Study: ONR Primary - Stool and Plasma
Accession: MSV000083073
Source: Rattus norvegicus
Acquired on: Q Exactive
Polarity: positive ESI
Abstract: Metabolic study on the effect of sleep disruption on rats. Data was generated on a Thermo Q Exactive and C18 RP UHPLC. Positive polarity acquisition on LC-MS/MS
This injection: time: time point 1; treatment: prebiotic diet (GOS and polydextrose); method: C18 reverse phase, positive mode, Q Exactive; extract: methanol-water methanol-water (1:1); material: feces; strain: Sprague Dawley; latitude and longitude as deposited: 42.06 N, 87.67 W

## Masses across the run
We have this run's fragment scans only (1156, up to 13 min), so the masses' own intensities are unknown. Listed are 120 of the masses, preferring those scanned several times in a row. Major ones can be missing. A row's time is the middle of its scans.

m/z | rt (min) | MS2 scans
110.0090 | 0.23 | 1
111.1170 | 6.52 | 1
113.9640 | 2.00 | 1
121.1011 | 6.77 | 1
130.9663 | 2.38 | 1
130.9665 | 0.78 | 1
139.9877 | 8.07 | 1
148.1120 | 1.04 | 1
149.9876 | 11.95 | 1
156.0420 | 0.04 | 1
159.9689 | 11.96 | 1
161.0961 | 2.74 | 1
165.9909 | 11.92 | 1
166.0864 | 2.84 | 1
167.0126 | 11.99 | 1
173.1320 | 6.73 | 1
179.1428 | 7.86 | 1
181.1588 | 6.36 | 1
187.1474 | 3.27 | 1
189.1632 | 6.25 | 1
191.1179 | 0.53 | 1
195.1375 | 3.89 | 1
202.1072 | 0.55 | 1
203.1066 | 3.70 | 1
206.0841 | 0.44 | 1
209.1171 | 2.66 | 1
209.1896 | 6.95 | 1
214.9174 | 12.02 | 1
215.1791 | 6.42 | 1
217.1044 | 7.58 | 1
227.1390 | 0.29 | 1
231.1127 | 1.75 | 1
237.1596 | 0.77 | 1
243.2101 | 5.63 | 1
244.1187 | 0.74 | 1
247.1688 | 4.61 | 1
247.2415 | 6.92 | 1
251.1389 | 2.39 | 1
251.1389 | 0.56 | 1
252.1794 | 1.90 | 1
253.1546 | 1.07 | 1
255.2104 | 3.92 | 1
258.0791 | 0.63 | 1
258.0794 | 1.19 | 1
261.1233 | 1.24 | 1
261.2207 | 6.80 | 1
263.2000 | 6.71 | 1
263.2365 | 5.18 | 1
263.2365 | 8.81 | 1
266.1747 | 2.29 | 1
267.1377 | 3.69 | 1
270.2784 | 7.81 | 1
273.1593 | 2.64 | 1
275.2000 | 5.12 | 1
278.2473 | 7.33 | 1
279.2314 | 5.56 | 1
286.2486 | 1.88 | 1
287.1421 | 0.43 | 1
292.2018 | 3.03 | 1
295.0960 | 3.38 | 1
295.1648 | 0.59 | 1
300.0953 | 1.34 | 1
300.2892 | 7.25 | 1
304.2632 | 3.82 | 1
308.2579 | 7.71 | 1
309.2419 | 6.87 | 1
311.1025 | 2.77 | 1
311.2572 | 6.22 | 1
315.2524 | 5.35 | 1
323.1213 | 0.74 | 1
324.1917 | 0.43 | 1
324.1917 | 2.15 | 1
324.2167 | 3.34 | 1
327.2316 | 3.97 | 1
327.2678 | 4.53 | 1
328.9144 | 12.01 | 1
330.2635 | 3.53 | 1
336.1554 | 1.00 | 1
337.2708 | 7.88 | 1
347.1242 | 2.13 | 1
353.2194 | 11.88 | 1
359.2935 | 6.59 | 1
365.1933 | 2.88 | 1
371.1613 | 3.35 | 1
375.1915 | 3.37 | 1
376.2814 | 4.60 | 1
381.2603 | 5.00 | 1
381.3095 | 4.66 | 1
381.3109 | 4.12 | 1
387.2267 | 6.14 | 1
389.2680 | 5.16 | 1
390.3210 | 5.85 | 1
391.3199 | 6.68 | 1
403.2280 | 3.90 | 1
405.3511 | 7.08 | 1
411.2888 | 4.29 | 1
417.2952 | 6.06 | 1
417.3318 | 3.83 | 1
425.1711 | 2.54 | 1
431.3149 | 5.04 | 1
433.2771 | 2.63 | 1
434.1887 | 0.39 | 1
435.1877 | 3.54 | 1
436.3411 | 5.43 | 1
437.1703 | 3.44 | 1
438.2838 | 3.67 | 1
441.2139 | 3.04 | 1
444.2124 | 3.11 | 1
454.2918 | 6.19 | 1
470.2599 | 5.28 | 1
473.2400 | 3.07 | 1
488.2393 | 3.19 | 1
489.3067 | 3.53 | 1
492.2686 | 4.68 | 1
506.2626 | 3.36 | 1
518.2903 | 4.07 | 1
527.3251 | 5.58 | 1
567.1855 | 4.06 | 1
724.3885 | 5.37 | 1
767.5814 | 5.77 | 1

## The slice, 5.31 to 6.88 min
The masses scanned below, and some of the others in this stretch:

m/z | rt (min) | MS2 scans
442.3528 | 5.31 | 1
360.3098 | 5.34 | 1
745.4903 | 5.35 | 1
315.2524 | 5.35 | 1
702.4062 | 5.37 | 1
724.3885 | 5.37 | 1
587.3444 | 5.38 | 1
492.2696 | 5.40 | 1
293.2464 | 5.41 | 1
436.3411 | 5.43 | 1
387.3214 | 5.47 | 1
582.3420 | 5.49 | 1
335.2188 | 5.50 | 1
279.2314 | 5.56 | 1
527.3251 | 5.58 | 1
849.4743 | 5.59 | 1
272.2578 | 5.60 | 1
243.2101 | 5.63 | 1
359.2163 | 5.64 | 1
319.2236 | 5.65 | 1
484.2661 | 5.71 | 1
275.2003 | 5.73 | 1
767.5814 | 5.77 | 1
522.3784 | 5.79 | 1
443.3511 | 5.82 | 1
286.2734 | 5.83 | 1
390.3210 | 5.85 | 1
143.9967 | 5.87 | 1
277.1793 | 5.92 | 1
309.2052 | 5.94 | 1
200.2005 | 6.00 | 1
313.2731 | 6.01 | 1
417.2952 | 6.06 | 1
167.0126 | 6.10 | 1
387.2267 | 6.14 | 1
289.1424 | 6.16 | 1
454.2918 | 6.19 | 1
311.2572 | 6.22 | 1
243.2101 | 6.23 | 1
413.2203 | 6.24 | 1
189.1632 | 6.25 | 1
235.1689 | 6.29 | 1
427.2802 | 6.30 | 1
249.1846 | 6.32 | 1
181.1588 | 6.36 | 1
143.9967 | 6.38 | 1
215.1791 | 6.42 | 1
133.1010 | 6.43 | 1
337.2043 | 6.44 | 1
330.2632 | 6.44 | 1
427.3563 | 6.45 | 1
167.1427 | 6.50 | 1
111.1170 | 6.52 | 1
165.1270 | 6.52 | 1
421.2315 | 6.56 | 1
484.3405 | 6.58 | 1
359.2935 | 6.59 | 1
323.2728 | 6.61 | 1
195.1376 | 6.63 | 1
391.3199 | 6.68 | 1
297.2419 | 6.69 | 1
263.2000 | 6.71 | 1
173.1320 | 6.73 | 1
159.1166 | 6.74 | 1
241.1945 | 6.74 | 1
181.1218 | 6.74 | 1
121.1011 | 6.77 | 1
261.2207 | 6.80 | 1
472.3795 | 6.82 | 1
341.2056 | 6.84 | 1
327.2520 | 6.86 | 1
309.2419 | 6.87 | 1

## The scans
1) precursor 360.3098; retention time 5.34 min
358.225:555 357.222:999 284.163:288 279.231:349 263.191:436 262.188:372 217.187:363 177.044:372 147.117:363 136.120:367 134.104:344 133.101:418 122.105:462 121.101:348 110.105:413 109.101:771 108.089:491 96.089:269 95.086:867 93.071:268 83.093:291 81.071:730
Fragments with one fitting formula: 147.117 C11H15+, 133.101 C10H13+, 121.101 C9H13+, 109.101 C8H13+, 95.086 C7H11+, 93.071 C7H9+, 81.071 C6H9+.

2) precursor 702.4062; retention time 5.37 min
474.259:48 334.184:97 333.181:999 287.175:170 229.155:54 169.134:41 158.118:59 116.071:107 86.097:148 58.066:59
C36H56N5O9+; most likely C36H55N5O9 as [M+H]+. No structure assigned. This scan alone may not settle the call. Confidence 0.71.
Peak assignments: m/z 58.066 C3H8N+ | m/z 86.097 C5H12N+ | m/z 116.071 C5H10NO2+ | m/z 158.118 C8H16NO2+ | m/z 169.134 C9H17N2O+ | m/z 229.155 C11H21N2O3+ | m/z 287.175 C17H23N2O2+ | m/z 333.181 C18H25N2O4+ | m/z 474.259 C25H36N3O6+

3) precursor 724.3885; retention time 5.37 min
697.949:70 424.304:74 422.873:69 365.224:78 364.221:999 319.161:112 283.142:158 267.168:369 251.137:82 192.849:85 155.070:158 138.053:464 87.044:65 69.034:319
Appears at about the same time as scan 2, and together they fit one molecule, C36H55N5O9, as [M+H]+ there and [M+Na]+ here. The ion is then C36H55N5NaO9+.
Peak assignments: m/z 69.034 C4H5O+ | m/z 87.044 C4H7O2+ | m/z 138.053 C5H9NNaO2+ | m/z 155.070 C8H11O3+ | m/z 251.137 C11H20N2NaO3+ | m/z 267.168 C12H24N2NaO3+ | m/z 283.142 C15H20N2NaO2+ | m/z 319.161 C12H23N4O6+

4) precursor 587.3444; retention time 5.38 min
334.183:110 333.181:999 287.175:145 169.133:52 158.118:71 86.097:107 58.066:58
Fragments with one fitting formula: 158.118 C8H16NO2+, 86.097 C5H12N+.

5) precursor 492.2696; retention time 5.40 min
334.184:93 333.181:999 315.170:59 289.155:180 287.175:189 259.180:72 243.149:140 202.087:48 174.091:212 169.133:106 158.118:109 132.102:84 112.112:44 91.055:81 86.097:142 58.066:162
Best ion formula, uncertain: C25H38N3O7+. Confidence 0.52.
Peak assignments: m/z 58.066 C3H8N+ | m/z 86.097 C5H12N+ | m/z 91.055 C7H7+ | m/z 112.112 C7H14N+ | m/z 132.102 C6H14NO2+ | m/z 158.118 C8H16NO2+ | m/z 169.133 C9H17N2O+ | m/z 174.091 C11H12NO+ | m/z 202.087 C12H12NO2+ | m/z 243.149 C15H19N2O+ | m/z 259.180 C16H23N2O+ | m/z 287.175 C17H23N2O2+ | m/z 289.155 C16H21N2O3+ | m/z 315.170 C18H23N2O3+ | m/z 333.181 C18H25N2O4+

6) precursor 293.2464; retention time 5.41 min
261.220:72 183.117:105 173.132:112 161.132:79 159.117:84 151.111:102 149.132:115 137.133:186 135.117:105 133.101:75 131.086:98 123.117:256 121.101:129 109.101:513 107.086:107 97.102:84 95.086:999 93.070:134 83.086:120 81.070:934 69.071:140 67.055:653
A weak lead: FA 18:3 methyl ester, C19H32O2, [M+H]+. Confidence 0.59.
Peak assignments: m/z 67.055 C5H7+ | m/z 69.071 C5H9+ | m/z 81.070 C6H9+ | m/z 83.086 C6H11+ | m/z 93.070 C7H9+ | m/z 95.086 C7H11+ | m/z 97.102 C7H13+ | m/z 107.086 C8H11+ | m/z 109.101 C8H13+ | m/z 121.101 C9H13+ | m/z 123.117 C9H15+ | m/z 131.086 C10H11+ | m/z 133.101 C10H13+ | m/z 135.117 C10H15+ | m/z 137.133 C10H17+ | m/z 149.132 C11H17+ | m/z 151.111 C10H15O+ | m/z 159.117 C12H15+ | m/z 161.132 C12H17+

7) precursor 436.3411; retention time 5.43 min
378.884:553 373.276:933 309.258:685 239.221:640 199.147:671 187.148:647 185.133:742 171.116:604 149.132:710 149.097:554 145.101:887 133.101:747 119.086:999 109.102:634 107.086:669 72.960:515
C26H46NO4+; most likely C26H42O4 as [M+NH4]+. No structure assigned. Confidence 0.85.
Peak assignments: m/z 107.086 C8H11+ | m/z 109.102 C8H13+ | m/z 119.086 C9H11+ | m/z 133.101 C10H13+ | m/z 145.101 C11H13+ | m/z 149.097 C10H13O+ | m/z 149.132 C11H17+ | m/z 171.116 C13H15+ | m/z 185.133 C14H17+ | m/z 187.148 C14H19+ | m/z 309.258 C23H33+ | m/z 373.276 C24H37O3+
Possible structures for C26H42O4 [M+NH4]+ (probability): CCOC(=O)CCC(C)C1CCC2C3CCC4CC(O)CCC4(C)C3CC(=O)C12C (in silico): 0.17 | CC=C1C(O)C2C(CCC3(C)C(C(C)CCC(=O)O)CCC23)C2(C)CCC(O)CC12: 0.10 | COC(=O)CCC(C)C1CCC2C3CCC4CC(OC)CCC4(C)C3CC(=O)C12C: 0.07 | not listed: 0.66

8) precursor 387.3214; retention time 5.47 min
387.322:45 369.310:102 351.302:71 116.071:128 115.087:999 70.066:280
Tentatively 3-hydroxyhexadecanoyl ornithine, CCCCCCCCCCCCCC(O)CC(=O)NC(CCCN)C(=O)O or a related isomer (C21H42N2O4, [M+H]+). Confidence 0.56.
Peak assignments: m/z 70.066 C4H8N+ | m/z 115.087 C5H11N2O+ | m/z 116.071 C5H10NO2+ | m/z 351.302 C21H39N2O2+ loss of 2 H2O | m/z 387.322 C21H43N2O4+ (precursor)

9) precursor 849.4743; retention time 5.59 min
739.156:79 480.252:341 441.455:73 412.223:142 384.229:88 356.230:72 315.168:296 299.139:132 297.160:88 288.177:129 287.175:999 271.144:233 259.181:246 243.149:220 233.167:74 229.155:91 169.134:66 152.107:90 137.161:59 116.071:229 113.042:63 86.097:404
Best ion formula, uncertain: C45H65N6O10+. Confidence 0.53.
Peak assignments: m/z 86.097 C5H12N+ | m/z 116.071 C5H10NO2+ | m/z 152.107 C9H14NO+ | m/z 169.134 C9H17N2O+ | m/z 229.155 C11H21N2O3+ | m/z 243.149 C15H19N2O+ | m/z 259.181 C16H23N2O+ | m/z 271.144 C16H19N2O2+ | m/z 287.175 C17H23N2O2+ | m/z 297.160 C18H21N2O2+ | m/z 299.139 C17H19N2O3+ | m/z 384.229 C22H30N3O3+ | m/z 412.223 C23H30N3O4+

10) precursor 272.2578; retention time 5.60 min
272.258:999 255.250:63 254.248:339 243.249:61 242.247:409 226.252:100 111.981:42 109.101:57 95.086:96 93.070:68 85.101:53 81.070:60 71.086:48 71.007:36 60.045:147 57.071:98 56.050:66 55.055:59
Ion formula C16H34NO2+; adduct and structure open. Confidence 1.00.
Peak assignments: m/z 55.055 C4H7+ | m/z 56.050 C3H6N+ | m/z 57.071 C4H9+ | m/z 60.045 C2H6NO+ | m/z 71.086 C5H11+ | m/z 81.070 C6H9+ | m/z 85.101 C6H13+ | m/z 93.070 C7H9+ | m/z 95.086 C7H11+ | m/z 109.101 C8H13+ | m/z 254.248 C16H32NO+ loss of H2O | m/z 272.258 C16H34NO2+ (precursor)

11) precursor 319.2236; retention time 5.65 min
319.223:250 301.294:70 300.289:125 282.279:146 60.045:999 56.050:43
Ion formula C18H32NaO3+; adduct and structure open. This ion alone may not settle the call. Some main peaks are unassigned, so the spectrum may be mixed.

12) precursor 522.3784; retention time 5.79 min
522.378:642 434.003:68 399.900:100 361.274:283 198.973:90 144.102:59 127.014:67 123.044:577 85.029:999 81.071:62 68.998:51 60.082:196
C30H52NO6+; most likely C30H51NO6 as [M+H]+. No structure assigned. Confidence 0.95. Likely class: Fatty Acyls.
Peak assignments: m/z 60.082 C3H10N+ | m/z 68.998 C3HO2+ | m/z 81.071 C6H9+ | m/z 85.029 C4H5O2+ | m/z 123.044 C7H7O2+ | m/z 144.102 C7H14NO2+ | m/z 361.274 C23H37O3+ | m/z 522.378 C30H52NO6+ (precursor)
Possible structures for C30H51NO6 [M+H]+ (probability): C[N+](C)(C)CC(CC(=O)[O-])OC(=O)CCCCCCCCCCCCCCCCc1cc(O)cc(O)c1 (in silico): 0.18 | CC(CCCCCCCCCCCCCCc1cc(O)cc(O)c1)C(=O)OC(CC(=O)[O-])C[N+](C)(C)C (in silico): 0.03 | not listed: 0.79

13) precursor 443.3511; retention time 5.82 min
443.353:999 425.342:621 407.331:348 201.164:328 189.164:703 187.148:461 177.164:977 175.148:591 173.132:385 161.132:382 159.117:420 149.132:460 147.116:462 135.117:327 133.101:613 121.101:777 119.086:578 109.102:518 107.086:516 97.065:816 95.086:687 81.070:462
Level 3: related to the [M+H]+ ion of 22-Hydoxy-2-hopen-1-one, CC(C)(O)C1CCC2(C)C1CCC1(C)C2CCC2C3(C)C(=O)C=CC(C)(C)C3CCC21C, with +O -CH2 (+1.9793 Da). (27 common, 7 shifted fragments) So [M+H]+ of C29H46O3. The scaffold is a hypothesis.
Peak assignments: m/z 81.070 C6H9+ | m/z 95.086 C7H11+ | m/z 97.065 C6H9O+ | m/z 107.086 C8H11+ | m/z 109.102 C8H13+ | m/z 119.086 C9H11+ | m/z 121.101 C9H13+ | m/z 133.101 C10H13+ | m/z 135.117 C10H15+ | m/z 147.116 C11H15+ | m/z 149.132 C11H17+ | m/z 159.117 C12H15+ | m/z 161.132 C12H17+ | m/z 173.132 C13H17+ | m/z 175.148 C13H19+ | m/z 177.164 C13H21+ | m/z 187.148 C14H19+ | m/z 189.164 C14H21+ | m/z 201.164 C15H21+ | m/z 407.331 C29H43O+ loss of 2 H2O | m/z 425.342 C29H45O2+ loss of H2O | m/z 443.353 C29H47O3+ (precursor)

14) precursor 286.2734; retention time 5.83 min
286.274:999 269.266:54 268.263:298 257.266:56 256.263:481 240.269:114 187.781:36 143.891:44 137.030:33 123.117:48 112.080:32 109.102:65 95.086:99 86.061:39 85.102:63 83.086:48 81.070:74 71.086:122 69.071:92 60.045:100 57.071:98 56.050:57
Ion formula C17H36NO2+; adduct and structure open. Confidence 1.00.
Peak assignments: m/z 56.050 C3H6N+ | m/z 57.071 C4H9+ | m/z 60.045 C2H6NO+ | m/z 69.071 C5H9+ | m/z 71.086 C5H11+ | m/z 81.070 C6H9+ | m/z 83.086 C6H11+ | m/z 85.102 C6H13+ | m/z 86.061 C4H8NO+ | m/z 95.086 C7H11+ | m/z 109.102 C8H13+ | m/z 123.117 C9H15+ | m/z 240.269 C16H34N+ loss of CH2O2 | m/z 256.263 C16H34NO+ loss of CH2O | m/z 268.263 C17H34NO+ loss of H2O | m/z 286.274 C17H36NO2+ (precursor)

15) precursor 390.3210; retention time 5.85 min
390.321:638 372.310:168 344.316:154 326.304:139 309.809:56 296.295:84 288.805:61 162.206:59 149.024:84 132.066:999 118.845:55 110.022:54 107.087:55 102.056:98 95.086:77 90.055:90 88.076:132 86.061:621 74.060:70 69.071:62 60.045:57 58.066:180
C21H44NO5+; most likely C21H43NO5 as [M+H]+. No structure assigned. Confidence 0.94.
Peak assignments: m/z 58.066 C3H8N+ | m/z 60.045 C2H6NO+ | m/z 69.071 C5H9+ | m/z 74.060 C3H8NO+ | m/z 86.061 C4H8NO+ | m/z 88.076 C4H10NO+ | m/z 90.055 C3H8NO2+ | m/z 95.086 C7H11+ | m/z 102.056 C4H8NO2+ | m/z 132.066 C5H10NO3+ | m/z 296.295 C19H38NO+ loss of C2H6O4 | m/z 344.316 C20H42NO3+ loss of CH2O2 | m/z 372.310 C21H42NO4+ loss of H2O | m/z 390.321 C21H44NO5+ (precursor)
Possible structures for C21H43NO5 [M+H]+ (probability): CCCCCCCCCCCCCCC(O)C(O)C(CO)NC(C)C(=O)O (in silico): 0.18 | not listed: 0.82

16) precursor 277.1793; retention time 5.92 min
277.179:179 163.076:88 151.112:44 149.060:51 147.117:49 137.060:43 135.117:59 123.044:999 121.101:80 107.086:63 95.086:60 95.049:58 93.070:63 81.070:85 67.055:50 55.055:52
Ion formula C17H25O3+; adduct and structure open. Confidence 0.99.
Peak assignments: m/z 55.055 C4H7+ | m/z 67.055 C5H7+ | m/z 81.070 C6H9+ | m/z 93.070 C7H9+ | m/z 95.049 C6H7O+ | m/z 95.086 C7H11+ | m/z 107.086 C8H11+ | m/z 121.101 C9H13+ | m/z 123.044 C7H7O2+ | m/z 135.117 C10H15+ | m/z 137.060 C8H9O2+ | m/z 147.117 C11H15+ | m/z 149.060 C9H9O2+ | m/z 151.112 C10H15O+ | m/z 163.076 C10H11O2+ | m/z 277.179 C17H25O3+ (precursor)

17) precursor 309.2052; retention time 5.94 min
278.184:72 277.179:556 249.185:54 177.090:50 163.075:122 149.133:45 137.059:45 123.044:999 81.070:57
C18H29O4+; most likely C18H28O4 as [M+H]+. No structure assigned. Confidence 0.98.
Peak assignments: m/z 81.070 C6H9+ | m/z 123.044 C7H7O2+ | m/z 137.059 C8H9O2+ | m/z 149.133 C11H17+ | m/z 163.075 C10H11O2+ | m/z 249.185 C16H25O2+ loss of C2H4O2 | m/z 277.179 C17H25O3+ loss of CH4O
Possible structures for C18H28O4 [M+H]+ (probability): COC(=O)CCCCCCCCCCc1cc(O)cc(O)c1 (in silico): 0.16 | not listed: 0.84

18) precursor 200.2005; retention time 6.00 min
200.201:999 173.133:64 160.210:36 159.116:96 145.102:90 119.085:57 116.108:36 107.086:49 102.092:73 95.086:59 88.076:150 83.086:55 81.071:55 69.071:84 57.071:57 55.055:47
C12H26NO+; most likely C12H25NO as [M+H]+. No structure assigned. Confidence 0.81.
Peak assignments: m/z 55.055 C4H7+ | m/z 57.071 C4H9+ | m/z 69.071 C5H9+ | m/z 81.071 C6H9+ | m/z 83.086 C6H11+ | m/z 88.076 C4H10NO+ | m/z 95.086 C7H11+ | m/z 102.092 C5H12NO+ loss of C7H14 | m/z 107.086 C8H11+ | m/z 116.108 C6H14NO+ loss of C6H12 | m/z 200.201 C12H26NO+ (precursor)
Possible structures for C12H25NO [M+H]+ (probability): Dodecanamide, CCCCCCCCCCCC(N)=O: 0.11 | not listed: 0.89

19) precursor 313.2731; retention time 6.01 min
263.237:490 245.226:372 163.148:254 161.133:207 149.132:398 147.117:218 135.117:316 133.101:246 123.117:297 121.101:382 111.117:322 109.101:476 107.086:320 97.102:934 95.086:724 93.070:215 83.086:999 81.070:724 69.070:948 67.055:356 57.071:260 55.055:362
Ion formula C19H37O3+; adduct and structure open. Confidence 1.00.
Peak assignments: m/z 55.055 C4H7+ | m/z 57.071 C4H9+ | m/z 67.055 C5H7+ | m/z 69.070 C5H9+ | m/z 81.070 C6H9+ | m/z 83.086 C6H11+ | m/z 93.070 C7H9+ | m/z 95.086 C7H11+ | m/z 97.102 C7H13+ | m/z 107.086 C8H11+ | m/z 109.101 C8H13+ | m/z 111.117 C8H15+ | m/z 121.101 C9H13+ | m/z 123.117 C9H15+ | m/z 133.101 C10H13+ | m/z 135.117 C10H15+ | m/z 147.117 C11H15+ | m/z 149.132 C11H17+ | m/z 161.133 C12H17+ | m/z 163.148 C12H19+ | m/z 245.226 C18H29+ | m/z 263.237 C18H31O+

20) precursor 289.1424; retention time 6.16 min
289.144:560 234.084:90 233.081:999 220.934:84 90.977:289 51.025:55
Candidate ion formulas, none certain: C17H21O4+ 0.44. Losses from the precursor: C4H8 to 233.081.

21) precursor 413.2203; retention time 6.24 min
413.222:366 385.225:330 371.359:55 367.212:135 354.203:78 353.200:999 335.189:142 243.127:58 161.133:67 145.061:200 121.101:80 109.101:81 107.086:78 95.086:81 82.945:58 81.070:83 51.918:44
Losses from the precursor: C2H4O2 to 353.200. Fragments with one fitting formula: 161.133 C12H17+, 145.061 C5H9N2O3+, 121.101 C9H13+, 109.101 C8H13+, 107.086 C8H11+, 95.086 C7H11+, 81.070 C6H9+.

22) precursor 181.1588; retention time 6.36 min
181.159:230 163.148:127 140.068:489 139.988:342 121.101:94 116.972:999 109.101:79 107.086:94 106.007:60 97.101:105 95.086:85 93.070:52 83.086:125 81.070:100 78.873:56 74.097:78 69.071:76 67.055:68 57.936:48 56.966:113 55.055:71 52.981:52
Ion formula C12H21O+; adduct and structure open. This scan alone may not settle the call. Some main peaks are unassigned, so the spectrum may be mixed.

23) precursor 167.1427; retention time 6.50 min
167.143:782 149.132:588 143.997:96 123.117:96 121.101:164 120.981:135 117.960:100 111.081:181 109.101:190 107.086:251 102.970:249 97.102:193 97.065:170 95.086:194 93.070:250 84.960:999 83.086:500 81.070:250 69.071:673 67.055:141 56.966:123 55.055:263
Ion formula C11H19O+; adduct and structure open. Confidence 1.00.
Peak assignments: m/z 55.055 C4H7+ | m/z 67.055 C5H7+ | m/z 69.071 C5H9+ loss of C6H10O | m/z 81.070 C6H9+ loss of C5H10O | m/z 83.086 C6H11+ loss of C5H8O | m/z 93.070 C7H9+ loss of C4H10O | m/z 95.086 C7H11+ loss of C4H8O | m/z 97.065 C6H9O+ loss of C5H10 | m/z 97.102 C7H13+ loss of C4H6O | m/z 107.086 C8H11+ loss of C3H8O | m/z 109.101 C8H13+ loss of C3H6O | m/z 111.081 C7H11O+ loss of C4H8 | m/z 121.101 C9H13+ loss of C2H6O | m/z 123.117 C9H15+ loss of C2H4O | m/z 149.132 C11H17+ loss of H2O | m/z 167.143 C11H19O+ (precursor)

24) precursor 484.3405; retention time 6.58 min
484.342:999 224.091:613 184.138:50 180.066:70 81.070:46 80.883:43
Best ion formula, uncertain: C30H46NO4+. Confidence 0.51.
Peak assignments: m/z 81.070 C6H9+ | m/z 180.066 C9H10NO3+ | m/z 224.091 C11H14NO4+ | m/z 484.342 C30H46NO4+ (precursor)

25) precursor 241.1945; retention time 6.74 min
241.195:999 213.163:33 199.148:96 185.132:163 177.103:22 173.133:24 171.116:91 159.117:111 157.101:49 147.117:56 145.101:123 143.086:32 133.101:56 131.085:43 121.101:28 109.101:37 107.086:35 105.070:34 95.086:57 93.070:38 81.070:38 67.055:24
C18H25+; most likely C18H28O2 as [M+H-2H2O]+. No structure assigned. Confidence 0.81.
Peak assignments: m/z 67.055 C5H7+ | m/z 81.070 C6H9+ | m/z 93.070 C7H9+ | m/z 95.086 C7H11+ | m/z 105.070 C8H9+ | m/z 107.086 C8H11+ | m/z 109.101 C8H13+ | m/z 121.101 C9H13+ | m/z 131.085 C10H11+ | m/z 133.101 C10H13+ | m/z 143.086 C11H11+ loss of C7H14 | m/z 145.101 C11H13+ loss of C7H12 | m/z 147.117 C11H15+ loss of C7H10 | m/z 157.101 C12H13+ loss of C6H12 | m/z 159.117 C12H15+ loss of C6H10 | m/z 171.116 C13H15+ loss of C5H10 | m/z 173.133 C13H17+ loss of C5H8 | m/z 185.132 C14H17+ loss of C4H8 | m/z 199.148 C15H19+ loss of C3H6 | m/z 241.195 C18H25+ (precursor)
Possible structures (probability): 19 norandrosterone, CC12CCC3C4CCC(O)CC4CCC3C1CCC2=O as [M+H-2H2O]+: 0.13 | CC1=C2CCC3C4=C(CCC3C2CC1)CC(O)CC4 as [M+H-H2O]+: 0.08 | CC12CCC3C4=C(CCCC4)CCC3C1CCC2=O as [M+H-H2O]+: 0.03 | not listed: 0.76

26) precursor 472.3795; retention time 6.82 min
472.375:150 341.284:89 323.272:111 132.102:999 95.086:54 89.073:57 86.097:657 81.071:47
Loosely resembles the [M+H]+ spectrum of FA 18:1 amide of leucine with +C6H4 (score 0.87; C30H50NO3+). Candidate ion formulas, none certain: C30H50NO3+ 0.30; C27H54NO3S+ 0.10. Fragments with one fitting formula: 132.102 C6H14NO2+, 95.086 C7H11+, 86.097 C5H12N+.

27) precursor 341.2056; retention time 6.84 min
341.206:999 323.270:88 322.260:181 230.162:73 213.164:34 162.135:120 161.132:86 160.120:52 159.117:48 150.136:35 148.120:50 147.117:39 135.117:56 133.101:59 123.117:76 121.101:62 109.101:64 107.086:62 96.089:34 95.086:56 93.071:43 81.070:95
Fragments with one fitting formula: 161.132 C12H17+, 159.117 C12H15+, 147.117 C11H15+, 135.117 C10H15+, 133.101 C10H13+, 123.117 C9H15+, 121.101 C9H13+, 109.101 C8H13+, 107.086 C8H11+, 95.086 C7H11+, 93.071 C7H9+, 81.070 C6H9+.

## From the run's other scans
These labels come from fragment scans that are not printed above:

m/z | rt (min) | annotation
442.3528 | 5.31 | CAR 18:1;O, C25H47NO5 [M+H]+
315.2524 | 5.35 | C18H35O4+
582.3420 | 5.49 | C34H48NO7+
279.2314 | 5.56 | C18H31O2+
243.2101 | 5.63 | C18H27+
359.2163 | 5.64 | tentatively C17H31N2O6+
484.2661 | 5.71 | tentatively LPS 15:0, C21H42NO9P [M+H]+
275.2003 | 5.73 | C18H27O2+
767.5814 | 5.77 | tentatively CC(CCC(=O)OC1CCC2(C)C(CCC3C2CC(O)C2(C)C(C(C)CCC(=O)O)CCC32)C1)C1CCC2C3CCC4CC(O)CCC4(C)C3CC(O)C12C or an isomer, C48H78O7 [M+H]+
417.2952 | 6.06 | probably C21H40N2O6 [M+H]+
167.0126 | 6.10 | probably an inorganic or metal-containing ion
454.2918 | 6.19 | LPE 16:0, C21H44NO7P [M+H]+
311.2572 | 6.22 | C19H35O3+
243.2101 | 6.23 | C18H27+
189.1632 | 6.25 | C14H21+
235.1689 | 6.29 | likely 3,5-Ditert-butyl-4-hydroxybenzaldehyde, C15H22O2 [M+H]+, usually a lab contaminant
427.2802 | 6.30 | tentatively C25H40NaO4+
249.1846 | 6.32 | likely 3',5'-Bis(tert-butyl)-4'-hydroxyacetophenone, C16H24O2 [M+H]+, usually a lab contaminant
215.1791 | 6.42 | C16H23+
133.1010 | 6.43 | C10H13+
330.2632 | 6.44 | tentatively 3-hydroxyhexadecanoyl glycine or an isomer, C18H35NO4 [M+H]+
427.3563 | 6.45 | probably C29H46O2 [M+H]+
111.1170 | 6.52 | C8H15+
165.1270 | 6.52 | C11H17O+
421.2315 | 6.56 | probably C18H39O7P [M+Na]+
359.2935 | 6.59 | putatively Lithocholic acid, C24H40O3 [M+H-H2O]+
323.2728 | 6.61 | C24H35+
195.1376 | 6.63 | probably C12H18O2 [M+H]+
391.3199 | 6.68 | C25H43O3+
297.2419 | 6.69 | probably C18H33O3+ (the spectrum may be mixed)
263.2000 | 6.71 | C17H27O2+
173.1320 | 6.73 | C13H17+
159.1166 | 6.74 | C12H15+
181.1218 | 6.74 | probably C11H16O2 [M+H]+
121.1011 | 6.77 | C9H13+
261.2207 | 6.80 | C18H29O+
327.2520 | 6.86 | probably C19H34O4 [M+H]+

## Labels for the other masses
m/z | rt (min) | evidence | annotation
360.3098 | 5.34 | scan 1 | unknown
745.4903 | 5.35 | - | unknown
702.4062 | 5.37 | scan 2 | probably C36H55N5O9 [M+H]+
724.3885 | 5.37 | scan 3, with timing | probably [M+Na]+ of the molecule that gives 702.4062 (C36H55N5O9)
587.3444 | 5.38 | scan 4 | unknown
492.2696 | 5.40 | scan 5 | tentatively C25H38N3O7+
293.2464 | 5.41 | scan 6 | tentatively FA 18:3 methyl ester, C19H32O2 [M+H]+
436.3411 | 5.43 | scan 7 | probably C26H42O4 [M+NH4]+
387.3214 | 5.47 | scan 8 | tentatively 3-hydroxyhexadecanoyl ornithine or an isomer, C21H42N2O4 [M+H]+
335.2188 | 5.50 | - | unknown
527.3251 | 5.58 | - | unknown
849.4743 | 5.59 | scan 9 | tentatively C45H65N6O10+
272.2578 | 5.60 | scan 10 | C16H34NO2+
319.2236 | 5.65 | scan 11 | probably C18H32NaO3+ (the spectrum may be mixed)
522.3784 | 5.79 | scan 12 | probably C30H51NO6 [M+H]+
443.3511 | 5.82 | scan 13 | probably C29H46O3 [M+H]+
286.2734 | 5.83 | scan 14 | C17H36NO2+
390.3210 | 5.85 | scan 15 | probably C21H43NO5 [M+H]+
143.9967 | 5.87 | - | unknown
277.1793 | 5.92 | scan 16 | C17H25O3+
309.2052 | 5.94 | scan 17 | probably C18H28O4 [M+H]+
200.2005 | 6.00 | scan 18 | probably C12H25NO [M+H]+
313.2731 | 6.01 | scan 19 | C19H37O3+
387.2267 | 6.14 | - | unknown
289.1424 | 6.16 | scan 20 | unknown
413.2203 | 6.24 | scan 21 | unknown
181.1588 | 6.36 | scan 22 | probably C12H21O+ (the spectrum may be mixed)
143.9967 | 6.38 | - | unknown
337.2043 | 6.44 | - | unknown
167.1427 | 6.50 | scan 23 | C11H19O+
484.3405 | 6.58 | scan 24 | tentatively C30H46NO4+
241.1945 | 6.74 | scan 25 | probably C18H28O2 [M+H-2H2O]+
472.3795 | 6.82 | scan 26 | unknown
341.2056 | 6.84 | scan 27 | unknown
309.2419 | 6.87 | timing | probably [M+H-H2O]+ of the molecule that gives 327.2520 (C19H34O4)

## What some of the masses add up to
- At 5.37 min, 2 masses probably come from one molecule, C36H55N5O9: 702.4062 [M+H]+ and 724.3885 [M+Na]+.
- At 6.86 min, 2 masses probably come from one molecule, C19H34O4: 327.2520 [M+H]+ and 309.2419 [M+H-H2O]+.